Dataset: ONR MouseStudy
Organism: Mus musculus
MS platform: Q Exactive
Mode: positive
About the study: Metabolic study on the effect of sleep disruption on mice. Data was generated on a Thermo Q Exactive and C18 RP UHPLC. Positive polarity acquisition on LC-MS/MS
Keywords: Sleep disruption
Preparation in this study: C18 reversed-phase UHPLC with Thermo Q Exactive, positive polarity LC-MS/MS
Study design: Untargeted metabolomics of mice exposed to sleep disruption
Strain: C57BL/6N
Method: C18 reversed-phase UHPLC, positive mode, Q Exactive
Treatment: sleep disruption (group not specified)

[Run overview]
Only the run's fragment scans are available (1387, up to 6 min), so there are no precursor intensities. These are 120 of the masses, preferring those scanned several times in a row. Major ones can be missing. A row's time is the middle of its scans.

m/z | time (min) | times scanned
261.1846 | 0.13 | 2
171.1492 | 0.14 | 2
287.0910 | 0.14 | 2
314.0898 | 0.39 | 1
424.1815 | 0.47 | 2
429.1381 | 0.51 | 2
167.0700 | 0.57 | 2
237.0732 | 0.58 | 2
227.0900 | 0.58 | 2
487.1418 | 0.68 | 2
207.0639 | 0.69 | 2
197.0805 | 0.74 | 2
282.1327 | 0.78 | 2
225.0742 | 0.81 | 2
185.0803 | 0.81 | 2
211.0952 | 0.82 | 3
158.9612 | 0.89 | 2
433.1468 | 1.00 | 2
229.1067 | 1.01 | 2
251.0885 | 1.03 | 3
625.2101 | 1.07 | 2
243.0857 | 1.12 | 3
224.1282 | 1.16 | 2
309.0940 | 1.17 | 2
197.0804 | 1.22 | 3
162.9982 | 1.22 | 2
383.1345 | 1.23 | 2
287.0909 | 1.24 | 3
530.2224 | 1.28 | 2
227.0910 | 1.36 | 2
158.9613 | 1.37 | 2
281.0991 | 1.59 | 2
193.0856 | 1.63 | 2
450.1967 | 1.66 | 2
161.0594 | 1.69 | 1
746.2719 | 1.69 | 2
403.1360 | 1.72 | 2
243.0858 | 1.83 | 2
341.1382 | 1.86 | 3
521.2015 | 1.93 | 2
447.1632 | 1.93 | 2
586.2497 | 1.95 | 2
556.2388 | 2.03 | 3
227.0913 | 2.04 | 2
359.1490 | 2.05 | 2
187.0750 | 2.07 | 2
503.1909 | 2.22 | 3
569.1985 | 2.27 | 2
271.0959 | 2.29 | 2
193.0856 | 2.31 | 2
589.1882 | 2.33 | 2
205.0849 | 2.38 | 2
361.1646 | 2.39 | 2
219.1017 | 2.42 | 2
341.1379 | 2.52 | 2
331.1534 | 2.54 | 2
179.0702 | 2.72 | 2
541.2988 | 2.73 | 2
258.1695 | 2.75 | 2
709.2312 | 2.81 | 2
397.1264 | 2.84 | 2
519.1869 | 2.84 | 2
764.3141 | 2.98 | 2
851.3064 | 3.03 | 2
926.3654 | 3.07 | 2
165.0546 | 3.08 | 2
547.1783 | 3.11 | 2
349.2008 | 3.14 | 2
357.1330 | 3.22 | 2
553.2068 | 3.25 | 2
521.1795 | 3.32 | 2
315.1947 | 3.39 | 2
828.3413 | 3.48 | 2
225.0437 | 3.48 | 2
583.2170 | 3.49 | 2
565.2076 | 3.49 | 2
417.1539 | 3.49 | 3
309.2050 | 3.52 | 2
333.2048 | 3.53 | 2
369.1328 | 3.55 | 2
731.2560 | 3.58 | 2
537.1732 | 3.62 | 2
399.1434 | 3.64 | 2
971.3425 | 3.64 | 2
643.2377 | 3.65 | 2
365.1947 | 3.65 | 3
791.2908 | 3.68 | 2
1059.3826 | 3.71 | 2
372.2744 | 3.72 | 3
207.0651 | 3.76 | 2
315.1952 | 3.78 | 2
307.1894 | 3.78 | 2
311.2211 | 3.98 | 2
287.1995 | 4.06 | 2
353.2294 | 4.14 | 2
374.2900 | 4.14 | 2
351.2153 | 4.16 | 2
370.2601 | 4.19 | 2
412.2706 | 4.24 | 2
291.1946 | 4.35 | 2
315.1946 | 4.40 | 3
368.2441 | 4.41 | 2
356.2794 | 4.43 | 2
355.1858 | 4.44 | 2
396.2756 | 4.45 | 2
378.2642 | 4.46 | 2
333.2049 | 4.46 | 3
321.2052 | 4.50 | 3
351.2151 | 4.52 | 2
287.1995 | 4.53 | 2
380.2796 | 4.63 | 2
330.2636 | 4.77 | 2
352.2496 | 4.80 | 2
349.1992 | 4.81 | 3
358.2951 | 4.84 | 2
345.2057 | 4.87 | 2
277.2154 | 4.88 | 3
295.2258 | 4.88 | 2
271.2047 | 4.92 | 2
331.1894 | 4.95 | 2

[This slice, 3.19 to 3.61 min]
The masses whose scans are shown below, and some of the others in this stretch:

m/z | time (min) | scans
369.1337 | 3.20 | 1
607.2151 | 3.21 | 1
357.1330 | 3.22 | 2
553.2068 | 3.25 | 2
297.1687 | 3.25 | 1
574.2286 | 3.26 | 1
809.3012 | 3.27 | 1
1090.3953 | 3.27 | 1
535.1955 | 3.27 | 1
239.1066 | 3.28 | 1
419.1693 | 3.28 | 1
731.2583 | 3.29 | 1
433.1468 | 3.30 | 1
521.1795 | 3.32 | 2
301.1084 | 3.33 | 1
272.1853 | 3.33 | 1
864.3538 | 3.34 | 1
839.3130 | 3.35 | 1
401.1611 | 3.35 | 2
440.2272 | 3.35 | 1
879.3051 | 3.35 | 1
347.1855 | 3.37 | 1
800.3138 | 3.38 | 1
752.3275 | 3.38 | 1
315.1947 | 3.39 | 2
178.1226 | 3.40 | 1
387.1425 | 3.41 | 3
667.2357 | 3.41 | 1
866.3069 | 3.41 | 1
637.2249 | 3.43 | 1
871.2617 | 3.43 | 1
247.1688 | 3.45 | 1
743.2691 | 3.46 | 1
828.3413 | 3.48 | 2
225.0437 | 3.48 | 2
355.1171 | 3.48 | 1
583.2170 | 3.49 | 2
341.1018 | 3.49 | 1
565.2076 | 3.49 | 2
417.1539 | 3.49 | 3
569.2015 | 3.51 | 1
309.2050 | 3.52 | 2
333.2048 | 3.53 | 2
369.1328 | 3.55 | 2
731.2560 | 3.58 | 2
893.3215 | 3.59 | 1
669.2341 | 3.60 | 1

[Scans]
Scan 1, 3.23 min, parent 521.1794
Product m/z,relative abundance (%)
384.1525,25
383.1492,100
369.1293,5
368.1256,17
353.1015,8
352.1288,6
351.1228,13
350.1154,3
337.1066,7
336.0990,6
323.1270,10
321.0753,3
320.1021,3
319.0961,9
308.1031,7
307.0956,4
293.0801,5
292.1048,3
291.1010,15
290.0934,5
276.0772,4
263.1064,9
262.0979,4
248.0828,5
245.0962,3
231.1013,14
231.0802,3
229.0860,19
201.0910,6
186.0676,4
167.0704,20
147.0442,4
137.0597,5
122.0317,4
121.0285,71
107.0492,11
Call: Likely formula C29H28O9 ([M+H]+, ion C29H29O9+).
Assigned peaks: 383.1492: C22H23O6+; 368.1256: C21H20O6+•; 353.1015: C20H17O6+; 351.1228: C21H19O5+; 337.1066: C20H17O5+; 323.1270: C20H19O4+; 319.0961: C20H15O4+; 307.0956: C19H15O4+; 293.0801: C18H13O4+; 291.1010: C19H15O3+; 263.1064: C18H15O2+; 231.1013: C14H15O3+; 229.0860: C14H13O3+; 201.0910: C13H13O2+; 167.0704: C9H11O3+; 121.0285: C7H5O2+; 107.0492: C7H7O+

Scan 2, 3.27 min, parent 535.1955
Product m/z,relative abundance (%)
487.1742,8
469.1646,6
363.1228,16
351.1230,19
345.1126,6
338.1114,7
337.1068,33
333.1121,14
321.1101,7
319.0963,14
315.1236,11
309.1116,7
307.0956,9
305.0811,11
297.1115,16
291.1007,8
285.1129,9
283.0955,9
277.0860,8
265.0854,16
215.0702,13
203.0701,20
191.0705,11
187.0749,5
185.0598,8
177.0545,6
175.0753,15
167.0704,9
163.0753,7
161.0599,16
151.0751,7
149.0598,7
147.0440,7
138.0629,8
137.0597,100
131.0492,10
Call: Likely formula C30H30O9 ([M+H]+, ion C30H31O9+).
Candidates for C30H30O9 [M+H]+, with the chance of each: COc1cc(C2Oc3c(OC)cc(C4Oc5c(OC)cc(C=CC=O)cc5C4CO)cc3C2CO)ccc1O, p=0.43; something else, p=0.57
Assigned peaks: 487.1742: C29H27O7+ (CH4O2 lost); 469.1646: C29H25O6+; 363.1228: C22H19O5+; 351.1230: C21H19O5+; 345.1126: C22H17O4+; 337.1068: C20H17O5+; 333.1121: C21H17O4+; 319.0963: C20H15O4+; 315.1236: C18H19O5+; 309.1116: C19H17O4+; 307.0956: C19H15O4+; 305.0811: C19H13O4+; 297.1115: C18H17O4+; 291.1007: C19H15O3+; 285.1129: C17H17O4+; 283.0955: C17H15O4+; 277.0860: C18H13O3+; 265.0854: C17H13O3+; 215.0702: C13H11O3+; 203.0701: C12H11O3+; 191.0705: C11H11O3+; 187.0749: C12H11O2+; 185.0598: C12H9O2+; 177.0545: C10H9O3+; 175.0753: C11H11O2+; 167.0704: C9H11O3+; 163.0753: C10H11O2+; 161.0599: C10H9O2+; 151.0751: C9H11O2+; 149.0598: C9H9O2+; 147.0440: C9H7O2+; 131.0492: C9H7O+

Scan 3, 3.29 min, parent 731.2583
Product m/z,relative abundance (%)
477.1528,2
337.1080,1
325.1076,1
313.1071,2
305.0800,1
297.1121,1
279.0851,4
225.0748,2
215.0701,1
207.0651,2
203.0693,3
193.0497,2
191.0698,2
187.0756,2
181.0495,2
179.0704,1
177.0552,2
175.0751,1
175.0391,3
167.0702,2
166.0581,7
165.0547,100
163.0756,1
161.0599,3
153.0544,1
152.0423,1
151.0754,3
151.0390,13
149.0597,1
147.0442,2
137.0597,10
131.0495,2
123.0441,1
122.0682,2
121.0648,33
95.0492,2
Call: Tentative composition C36H43O16+.
Assigned peaks: 279.0851: C14H15O6+; 165.0547: C9H9O3+; 151.0390: C8H7O3+; 121.0648: C8H9O+

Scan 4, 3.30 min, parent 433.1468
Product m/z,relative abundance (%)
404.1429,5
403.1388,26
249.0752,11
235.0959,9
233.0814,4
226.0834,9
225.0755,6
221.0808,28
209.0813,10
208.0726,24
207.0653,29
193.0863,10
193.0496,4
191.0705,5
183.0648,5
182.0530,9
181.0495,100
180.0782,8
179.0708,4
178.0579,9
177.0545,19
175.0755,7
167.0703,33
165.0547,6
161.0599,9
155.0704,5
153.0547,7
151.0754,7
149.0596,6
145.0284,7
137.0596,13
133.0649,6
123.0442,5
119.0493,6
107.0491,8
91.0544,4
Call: Likely formula C22H24O9 ([M+H]+, ion C22H25O9+).
Candidates for C22H24O9 [M+H]+, with the chance of each: COc1cc(C(=O)C(CO)Oc2c(OC)cc(C=CC=O)cc2OC)cc(OC)c1O (in silico), p=0.16; COc1cc(C(C)=O)ccc1OC(CO)C(=O)c1cc(OC)c(OC(C)=O)c(OC)c1, p=0.06; something else, p=0.78
Assigned peaks: 403.1388: C21H23O8+ (CH2O lost); 249.0752: C13H13O5+; 235.0959: C13H15O4+; 233.0814: C13H13O4+; 225.0755: C11H13O5+; 221.0808: C12H13O4+; 209.0813: C11H13O4+; 208.0726: C11H12O4+•; 207.0653: C11H11O4+; 193.0863: C11H13O3+; 193.0496: C10H9O4+; 191.0705: C11H11O3+; 183.0648: C9H11O4+; 181.0495: C9H9O4+; 179.0708: C10H11O3+; 177.0545: C10H9O3+; 175.0755: C11H11O2+; 167.0703: C9H11O3+; 165.0547: C9H9O3+; 161.0599: C10H9O2+; 155.0704: C8H11O3+; 153.0547: C8H9O3+; 151.0754: C9H11O2+; 149.0596: C9H9O2+; 145.0284: C9H5O2+; 133.0649: C9H9O+; 123.0442: C7H7O2+; 119.0493: C8H7O+; 107.0491: C7H7O+; 91.0544: C7H7+

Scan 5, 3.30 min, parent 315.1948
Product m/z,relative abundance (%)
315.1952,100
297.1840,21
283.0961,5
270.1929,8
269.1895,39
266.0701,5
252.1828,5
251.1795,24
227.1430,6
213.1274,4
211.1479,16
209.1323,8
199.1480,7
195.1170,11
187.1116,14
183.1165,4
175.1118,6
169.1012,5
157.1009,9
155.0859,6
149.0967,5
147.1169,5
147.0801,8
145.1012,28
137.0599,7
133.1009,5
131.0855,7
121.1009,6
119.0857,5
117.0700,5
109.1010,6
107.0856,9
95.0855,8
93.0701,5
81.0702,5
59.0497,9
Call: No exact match. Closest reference: 7-hydroxy-1,4a-dimethyl-9-oxo-7-propan-2-yl-2,3,4,4b,5,6,10,10a-octahydrophenanthrene-1-carboxylic acid, CC(C)C1(O)C=C2C(=O)CC3C(C)(C(=O)O)CCCC3(C)C2CC1 ([M+H-H2O]+ 317.2111), shifted by -2.0157 (-H2). (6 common, 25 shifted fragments) That gives C20H27O3+. Treat the relationship as a lead only.
Assigned peaks: 315.1952: C20H27O3+ precursor; 297.1840: C20H25O2+ (H2O lost); 269.1895: C19H25O+ (CH2O2 lost); 251.1795: C19H23+ (CH2O2 + H2O lost); 227.1430: C16H19O+ (C4H8O2 lost); 213.1274: C15H17O+; 211.1479: C16H19+; 209.1323: C16H17+; 199.1480: C15H19+; 195.1170: C15H15+; 187.1116: C13H15O+; 175.1118: C12H15O+; 157.1009: C12H13+; 149.0967: C10H13O+; 147.1169: C11H15+; 147.0801: C10H11O+; 145.1012: C11H13+; 133.1009: C10H13+; 131.0855: C10H11+; 121.1009: C9H13+; 119.0857: C9H11+; 117.0700: C9H9+; 109.1010: C8H13+; 107.0856: C8H11+; 95.0855: C7H11+; 93.0701: C7H9+; 81.0702: C6H9+

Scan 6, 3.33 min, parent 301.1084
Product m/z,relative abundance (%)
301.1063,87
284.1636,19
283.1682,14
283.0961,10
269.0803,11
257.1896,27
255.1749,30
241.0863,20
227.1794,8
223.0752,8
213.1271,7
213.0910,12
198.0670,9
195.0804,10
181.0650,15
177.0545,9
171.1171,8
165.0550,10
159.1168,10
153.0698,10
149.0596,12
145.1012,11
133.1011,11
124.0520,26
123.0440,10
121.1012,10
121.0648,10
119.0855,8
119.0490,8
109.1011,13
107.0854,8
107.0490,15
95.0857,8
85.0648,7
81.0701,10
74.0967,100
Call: By mass alone: 171.1171 C13H15+, 159.1168 C12H15+, 145.1012 C11H13+, 133.1011 C10H13+, 121.1012 C9H13+, 121.0648 C8H9O+, 119.0855 C9H11+, 109.1011 C8H13+, 107.0854 C8H11+, 95.0857 C7H11+, 85.0648 C5H9O+, 81.0701 C6H9+, 74.0967 C4H12N+.

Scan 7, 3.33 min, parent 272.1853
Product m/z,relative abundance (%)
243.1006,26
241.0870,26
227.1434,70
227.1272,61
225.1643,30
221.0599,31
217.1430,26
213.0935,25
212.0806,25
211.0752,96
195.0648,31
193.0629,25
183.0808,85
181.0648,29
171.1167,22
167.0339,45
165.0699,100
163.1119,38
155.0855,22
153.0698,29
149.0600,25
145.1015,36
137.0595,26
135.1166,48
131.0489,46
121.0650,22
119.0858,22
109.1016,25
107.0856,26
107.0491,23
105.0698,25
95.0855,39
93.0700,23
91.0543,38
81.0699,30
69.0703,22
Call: Likely formula C14H22O4 ([M+NH4]+, ion C14H26NO4+).

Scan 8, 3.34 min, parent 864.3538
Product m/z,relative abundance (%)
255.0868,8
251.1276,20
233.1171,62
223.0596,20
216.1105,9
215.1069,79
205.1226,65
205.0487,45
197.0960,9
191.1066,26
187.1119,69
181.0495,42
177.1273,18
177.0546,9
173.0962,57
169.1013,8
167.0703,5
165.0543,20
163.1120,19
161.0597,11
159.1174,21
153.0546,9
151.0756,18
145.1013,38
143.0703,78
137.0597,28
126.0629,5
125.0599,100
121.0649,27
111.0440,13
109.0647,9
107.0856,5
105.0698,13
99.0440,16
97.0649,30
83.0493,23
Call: By mass alone: 169.1013 C13H13+, 163.1120 C11H15O+, 159.1174 C12H15+, 153.0546 C8H9O3+, 145.1013 C11H13+, 143.0703 C7H11O3+, 125.0599 C7H9O2+, 121.0649 C8H9O+, 105.0698 C8H9+, 99.0440 C5H7O2+, 97.0649 C6H9O+, 83.0493 C5H7O+.

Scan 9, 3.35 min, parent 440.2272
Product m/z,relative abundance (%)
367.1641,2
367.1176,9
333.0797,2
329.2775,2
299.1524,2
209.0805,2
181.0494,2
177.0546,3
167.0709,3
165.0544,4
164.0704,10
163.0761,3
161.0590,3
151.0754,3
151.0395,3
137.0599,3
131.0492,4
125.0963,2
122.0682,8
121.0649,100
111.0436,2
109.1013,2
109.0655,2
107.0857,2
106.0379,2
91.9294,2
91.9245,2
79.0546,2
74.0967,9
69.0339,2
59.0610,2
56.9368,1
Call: Tentative composition C22H34NO8+.
Assigned peaks: 164.0704: C9H10NO2+; 131.0492: C9H7O+; 121.0649: C8H9O+

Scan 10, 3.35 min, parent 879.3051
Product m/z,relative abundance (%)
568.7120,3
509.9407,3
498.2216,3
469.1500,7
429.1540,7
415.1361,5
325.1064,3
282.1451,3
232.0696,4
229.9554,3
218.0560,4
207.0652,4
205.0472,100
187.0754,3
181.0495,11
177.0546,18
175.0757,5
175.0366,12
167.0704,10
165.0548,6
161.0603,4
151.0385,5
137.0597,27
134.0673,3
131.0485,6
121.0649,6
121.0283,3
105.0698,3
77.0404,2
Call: Tentative composition C43H52NaO18+.
Assigned peaks: 469.1500: C25H25O9+; 415.1361: C20H24NaO8+; 205.0472: C9H10NaO4+; 181.0495: C9H9O4+; 177.0546: C10H9O3+; 175.0757: C11H11O2+; 175.0366: C8H8NaO3+; 167.0704: C9H11O3+; 165.0548: C9H9O3+; 151.0385: C8H7O3+; 131.0485: C9H7O+; 121.0649: C8H9O+

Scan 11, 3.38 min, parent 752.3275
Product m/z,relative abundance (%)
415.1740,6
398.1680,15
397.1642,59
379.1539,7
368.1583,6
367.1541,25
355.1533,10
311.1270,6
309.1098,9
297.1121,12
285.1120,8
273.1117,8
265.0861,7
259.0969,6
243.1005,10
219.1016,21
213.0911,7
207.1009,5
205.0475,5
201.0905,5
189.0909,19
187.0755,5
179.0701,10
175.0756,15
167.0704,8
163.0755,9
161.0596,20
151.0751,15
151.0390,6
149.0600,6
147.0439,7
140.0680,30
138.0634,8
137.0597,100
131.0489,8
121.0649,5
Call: By mass alone: 121.0649 C8H9O+. Candidate ion formulas, none certain: C28H54N3O20+, score 0.23.

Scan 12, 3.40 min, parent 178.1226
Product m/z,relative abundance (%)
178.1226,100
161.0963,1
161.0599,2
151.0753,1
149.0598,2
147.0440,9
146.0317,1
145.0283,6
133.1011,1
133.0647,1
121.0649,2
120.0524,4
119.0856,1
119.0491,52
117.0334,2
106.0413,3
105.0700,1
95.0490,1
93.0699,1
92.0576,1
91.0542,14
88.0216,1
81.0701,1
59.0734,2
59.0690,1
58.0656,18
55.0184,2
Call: Composition C11H16NO+; not identified further.
Candidates for C11H16NO [M]+, with the chance of each: (2-formylphenyl)methyl-trimethylazanium, C[N+](C)(C)Cc1ccccc1C=O, p=0.16; trimethyl(phenacyl)azanium, C[N+](C)(C)CC(=O)c1ccccc1, p=0.09; (3-formylphenyl)methyl-trimethylazanium, C[N+](C)(C)Cc1cccc(C=O)c1, p=0.06; something else, p=0.69
Assigned peaks: 178.1226: C11H16NO+ precursor; 119.0491: C8H7O+ (C3H9N lost); 91.0542: C7H7+ (C4H9NO lost); 58.0656: C3H8N+

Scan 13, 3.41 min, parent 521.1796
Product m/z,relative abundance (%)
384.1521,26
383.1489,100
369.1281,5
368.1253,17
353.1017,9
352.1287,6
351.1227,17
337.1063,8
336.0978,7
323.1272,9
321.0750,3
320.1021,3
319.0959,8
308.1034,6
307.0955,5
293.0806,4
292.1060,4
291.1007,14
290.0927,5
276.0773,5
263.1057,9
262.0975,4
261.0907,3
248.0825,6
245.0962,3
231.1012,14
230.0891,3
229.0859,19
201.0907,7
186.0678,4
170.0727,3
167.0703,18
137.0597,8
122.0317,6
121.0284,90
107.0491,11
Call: Likely formula C29H28O9 ([M+H]+, ion C29H29O9+).
Assigned peaks: 383.1489: C22H23O6+; 368.1253: C21H20O6+•; 353.1017: C20H17O6+; 351.1227: C21H19O5+; 337.1063: C20H17O5+; 323.1272: C20H19O4+; 319.0959: C20H15O4+; 307.0955: C19H15O4+; 291.1007: C19H15O3+; 263.1057: C18H15O2+; 231.1012: C14H15O3+; 229.0859: C14H13O3+; 201.0907: C13H13O2+; 167.0703: C9H11O3+; 121.0284: C7H5O2+; 107.0491: C7H7O+

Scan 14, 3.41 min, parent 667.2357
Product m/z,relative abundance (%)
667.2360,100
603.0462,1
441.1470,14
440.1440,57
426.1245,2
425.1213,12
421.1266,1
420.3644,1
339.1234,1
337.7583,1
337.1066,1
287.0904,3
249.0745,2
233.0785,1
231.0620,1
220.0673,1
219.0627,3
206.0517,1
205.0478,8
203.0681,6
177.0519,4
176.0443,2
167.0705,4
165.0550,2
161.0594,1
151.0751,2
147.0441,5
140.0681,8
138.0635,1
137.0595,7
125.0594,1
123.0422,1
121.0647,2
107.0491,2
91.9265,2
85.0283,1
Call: Tentatively COc1cc(C(O)C(CO)Oc2c(OC)cc(C3OCC4C(c5cc(OC)c(O)c(OC)c5)OCC34)cc2OC)cc(OC)c1O or a related isomer (C33H40O13, [M+Na]+).
Candidates for C33H40O13 [M+Na]+, with the chance of each: COc1cc(C(O)C(CO)Oc2c(OC)cc(C3OCC4C(c5cc(OC)c(O)c(OC)c5)OCC34)cc2OC)cc(OC)c1O, p=0.32; COc1cc(C2OCC3C(c4cc(OC)c(OC(CO)C(O)c5ccc(OC)c(O)c5OC)c(OC)c4)OCC23)cc(OC)c1O, p=0.21; something else, p=0.47
Assigned peaks: 667.2360: C33H40NaO13+ precursor; 440.1440: C22H25NaO8+•; 219.0627: C10H12NaO4+; 205.0478: C9H10NaO4+; 203.0681: C10H12NaO3+; 177.0519: C8H10NaO3+; 167.0705: C9H11O3+; 147.0441: C9H7O2+

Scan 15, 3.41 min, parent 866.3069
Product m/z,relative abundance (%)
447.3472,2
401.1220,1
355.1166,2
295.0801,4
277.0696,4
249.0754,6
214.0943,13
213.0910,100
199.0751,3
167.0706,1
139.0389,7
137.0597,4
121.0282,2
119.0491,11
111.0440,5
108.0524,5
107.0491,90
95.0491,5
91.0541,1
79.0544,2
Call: By mass alone: 107.0491 C7H7O+, 95.0491 C6H7O+.

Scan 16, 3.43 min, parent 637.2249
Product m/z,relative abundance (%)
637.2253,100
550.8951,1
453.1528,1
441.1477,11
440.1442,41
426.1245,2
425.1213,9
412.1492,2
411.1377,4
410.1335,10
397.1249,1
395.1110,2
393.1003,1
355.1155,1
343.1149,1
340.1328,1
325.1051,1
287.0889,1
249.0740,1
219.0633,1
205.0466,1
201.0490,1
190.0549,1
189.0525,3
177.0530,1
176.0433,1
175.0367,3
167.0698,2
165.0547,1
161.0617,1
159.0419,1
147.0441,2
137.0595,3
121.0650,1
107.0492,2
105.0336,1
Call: Tentatively buddlenol C, COc1cc(C(O)C(CO)Oc2c(OC)cc(C3OCC4C(c5cc(OC)c(O)c(OC)c5)OCC34)cc2OC)ccc1O or a related isomer (C32H38O12, [M+Na]+).
Candidates for C32H38O12 [M+Na]+, with the chance of each: buddlenol C, COc1cc(C(O)C(CO)Oc2c(OC)cc(C3OCC4C(c5cc(OC)c(O)c(OC)c5)OCC34)cc2OC)ccc1O, p=0.16; COc1cc(C2OCC3C(c4cc(OC)c(OC(CO)C(O)c5cccc(O)c5OC)c(OC)c4)OCC23)cc(OC)c1O, p=0.07; COc1cc(C(O)C(OC)Oc2c(OC)cc(C3OCC4C(c5cc(OC)c(O)c(OC)c5)OCC34)cc2OC)ccc1O, p=0.04; something else, p=0.73
Assigned peaks: 637.2253: C32H38NaO12+ precursor; 410.1335: C21H23NaO7+•; 189.0525: C9H10NaO3+; 175.0367: C8H8NaO3+; 167.0698: C9H11O3+; 147.0441: C9H7O2+; 107.0492: C7H7O+

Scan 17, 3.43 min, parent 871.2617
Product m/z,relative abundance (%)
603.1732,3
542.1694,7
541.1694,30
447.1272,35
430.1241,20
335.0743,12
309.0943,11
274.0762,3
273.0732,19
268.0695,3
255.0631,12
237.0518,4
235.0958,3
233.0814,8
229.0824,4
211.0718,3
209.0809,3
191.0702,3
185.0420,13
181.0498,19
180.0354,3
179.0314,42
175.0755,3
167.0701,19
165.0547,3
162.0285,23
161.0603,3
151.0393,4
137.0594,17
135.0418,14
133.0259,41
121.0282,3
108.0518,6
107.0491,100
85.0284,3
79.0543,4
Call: Tentative composition C40H48NaO20+.
Assigned peaks: 309.0943: C13H18NaO7+; 273.0732: C13H14NaO5+; 255.0631: C13H12NaO4+; 237.0518: C13H10NaO3+; 233.0814: C13H13O4+; 185.0420: C6H10NaO5+; 181.0498: C9H9O4+; 179.0314: C7H8NaO4+; 167.0701: C9H11O3+; 162.0285: C7H7NaO3+•; 135.0418: C6H8NaO2+; 133.0259: C6H6NaO2+; 107.0491: C7H7O+

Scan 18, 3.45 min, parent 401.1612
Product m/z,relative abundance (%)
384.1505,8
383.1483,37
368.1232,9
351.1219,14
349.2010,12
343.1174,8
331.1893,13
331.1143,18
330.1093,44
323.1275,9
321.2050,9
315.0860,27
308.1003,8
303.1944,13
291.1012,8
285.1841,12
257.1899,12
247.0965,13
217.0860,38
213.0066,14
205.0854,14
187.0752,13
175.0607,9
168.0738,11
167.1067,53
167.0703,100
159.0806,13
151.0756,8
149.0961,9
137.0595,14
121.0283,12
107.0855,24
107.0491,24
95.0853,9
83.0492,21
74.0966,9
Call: Likely syringaresinol, COc1cc(C2OCC3C(c4cc(OC)c(O)c(OC)c4)OCC23)cc(OC)c1O (C22H26O8, [M+H-H2O]+).
Candidates for C22H26O8 [M+H-H2O]+, with the chance of each: syringaresinol, COc1cc(C2OCC3C(c4cc(OC)c(O)c(OC)c4)OCC23)cc(OC)c1O, p=0.84; something else, p=0.16
Assigned peaks: 383.1483: C22H23O6+ (H2O lost); 351.1219: C21H19O5+; 343.1174: C19H19O6+ (C3H6O lost); 330.1093: C18H18O6+•; 323.1275: C20H19O4+ (C2H6O3 lost); 315.0860: C17H15O6+ (C5H10O lost); 291.1012: C19H15O3+; 285.1841: C19H25O2+; 247.0965: C14H15O4+; 217.0860: C13H13O3+; 205.0854: C12H13O3+; 187.0752: C12H11O2+; 175.0607: C7H11O5+; 167.1067: C10H15O2+; 167.0703: C9H11O3+; 159.0806: C11H11O+; 151.0756: C9H11O2+; 149.0961: C10H13O+; 121.0283: C7H5O2+; 107.0855: C8H11+; 107.0491: C7H7O+; 95.0853: C7H11+; 83.0492: C5H7O+

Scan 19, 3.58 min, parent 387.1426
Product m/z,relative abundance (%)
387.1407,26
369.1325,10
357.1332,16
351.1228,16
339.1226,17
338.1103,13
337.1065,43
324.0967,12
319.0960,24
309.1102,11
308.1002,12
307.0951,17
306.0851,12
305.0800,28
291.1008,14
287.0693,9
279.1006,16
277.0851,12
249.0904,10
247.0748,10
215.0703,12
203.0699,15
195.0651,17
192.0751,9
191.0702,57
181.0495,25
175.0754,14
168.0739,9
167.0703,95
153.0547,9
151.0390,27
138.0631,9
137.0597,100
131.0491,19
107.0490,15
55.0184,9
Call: Composition C21H23O7+; not identified further.
Assigned peaks: 387.1407: C21H23O7+ precursor; 369.1325: C21H21O6+ (H2O lost); 357.1332: C20H21O6+ (CH2O lost); 351.1228: C21H19O5+ (2 H2O lost); 339.1226: C20H19O5+ (CH4O2 lost); 337.1065: C20H17O5+; 319.0960: C20H15O4+; 307.0951: C19H15O4+; 305.0800: C19H13O4+; 291.1008: C19H15O3+; 287.0693: C19H11O3+; 279.1006: C18H15O3+; 277.0851: C18H13O3+; 249.0904: C17H13O2+; 215.0703: C13H11O3+; 203.0699: C12H11O3+; 195.0651: C10H11O4+; 191.0702: C11H11O3+; 181.0495: C9H9O4+; 175.0754: C11H11O2+; 167.0703: C9H11O3+; 153.0547: C8H9O3+; 151.0390: C8H7O3+; 131.0491: C9H7O+; 107.0490: C7H7O+; 55.0184: C3H3O+

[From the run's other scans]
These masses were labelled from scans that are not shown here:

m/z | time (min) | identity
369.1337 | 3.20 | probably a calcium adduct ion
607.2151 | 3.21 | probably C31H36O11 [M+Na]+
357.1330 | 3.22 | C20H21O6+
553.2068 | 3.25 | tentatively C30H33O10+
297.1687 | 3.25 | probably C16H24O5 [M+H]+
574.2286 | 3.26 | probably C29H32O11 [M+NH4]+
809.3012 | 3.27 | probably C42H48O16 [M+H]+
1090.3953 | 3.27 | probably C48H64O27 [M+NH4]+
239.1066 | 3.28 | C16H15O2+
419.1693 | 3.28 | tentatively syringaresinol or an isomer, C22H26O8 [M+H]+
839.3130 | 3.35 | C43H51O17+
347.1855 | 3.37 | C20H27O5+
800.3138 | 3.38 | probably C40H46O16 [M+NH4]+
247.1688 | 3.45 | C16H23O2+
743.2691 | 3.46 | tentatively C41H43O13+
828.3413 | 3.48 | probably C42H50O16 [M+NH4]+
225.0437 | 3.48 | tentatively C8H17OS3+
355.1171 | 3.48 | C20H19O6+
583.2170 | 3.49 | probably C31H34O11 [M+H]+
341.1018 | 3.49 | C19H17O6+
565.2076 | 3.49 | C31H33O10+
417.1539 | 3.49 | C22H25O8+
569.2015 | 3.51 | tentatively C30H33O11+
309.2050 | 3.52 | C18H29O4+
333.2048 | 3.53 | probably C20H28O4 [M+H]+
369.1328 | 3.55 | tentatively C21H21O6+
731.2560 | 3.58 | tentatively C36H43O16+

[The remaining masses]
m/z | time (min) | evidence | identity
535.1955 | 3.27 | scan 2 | probably C30H30O9 [M+H]+
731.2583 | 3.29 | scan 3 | tentatively C36H43O16+
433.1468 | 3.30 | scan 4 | probably C22H24O9 [M+H]+
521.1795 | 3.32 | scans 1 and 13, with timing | probably [M+H-2H2O]+ of the molecule that gives 574.2286 (C29H32O11)
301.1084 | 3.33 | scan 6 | unknown
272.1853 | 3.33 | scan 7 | probably C14H22O4 [M+NH4]+
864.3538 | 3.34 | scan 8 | unknown
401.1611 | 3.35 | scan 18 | likely syringaresinol, C22H26O8 [M+H-H2O]+
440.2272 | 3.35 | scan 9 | tentatively C22H34NO8+
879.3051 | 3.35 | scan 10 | tentatively C43H52NaO18+
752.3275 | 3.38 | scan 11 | unknown
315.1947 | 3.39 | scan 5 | C20H27O3+
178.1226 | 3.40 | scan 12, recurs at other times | C11H16NO+ (perhaps background, or a peak's tail)
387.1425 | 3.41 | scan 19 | C21H23O7+
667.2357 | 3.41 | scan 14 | tentatively COc1cc(C(O)C(CO)Oc2c(OC)cc(C3OCC4C(c5cc(OC)c(O)c(OC)c5)OCC34)cc2OC)cc(OC)c1O or an isomer, C33H40O13 [M+Na]+
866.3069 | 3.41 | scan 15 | unknown
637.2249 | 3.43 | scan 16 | tentatively buddlenol C or an isomer, C32H38O12 [M+Na]+
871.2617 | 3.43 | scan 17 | tentatively C40H48NaO20+
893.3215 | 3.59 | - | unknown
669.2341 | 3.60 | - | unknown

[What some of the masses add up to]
- At 3.26 min, 2 masses probably come from one molecule, C29H32O11: 574.2286 [M+NH4]+ and 521.1795 [M+H-2H2O]+.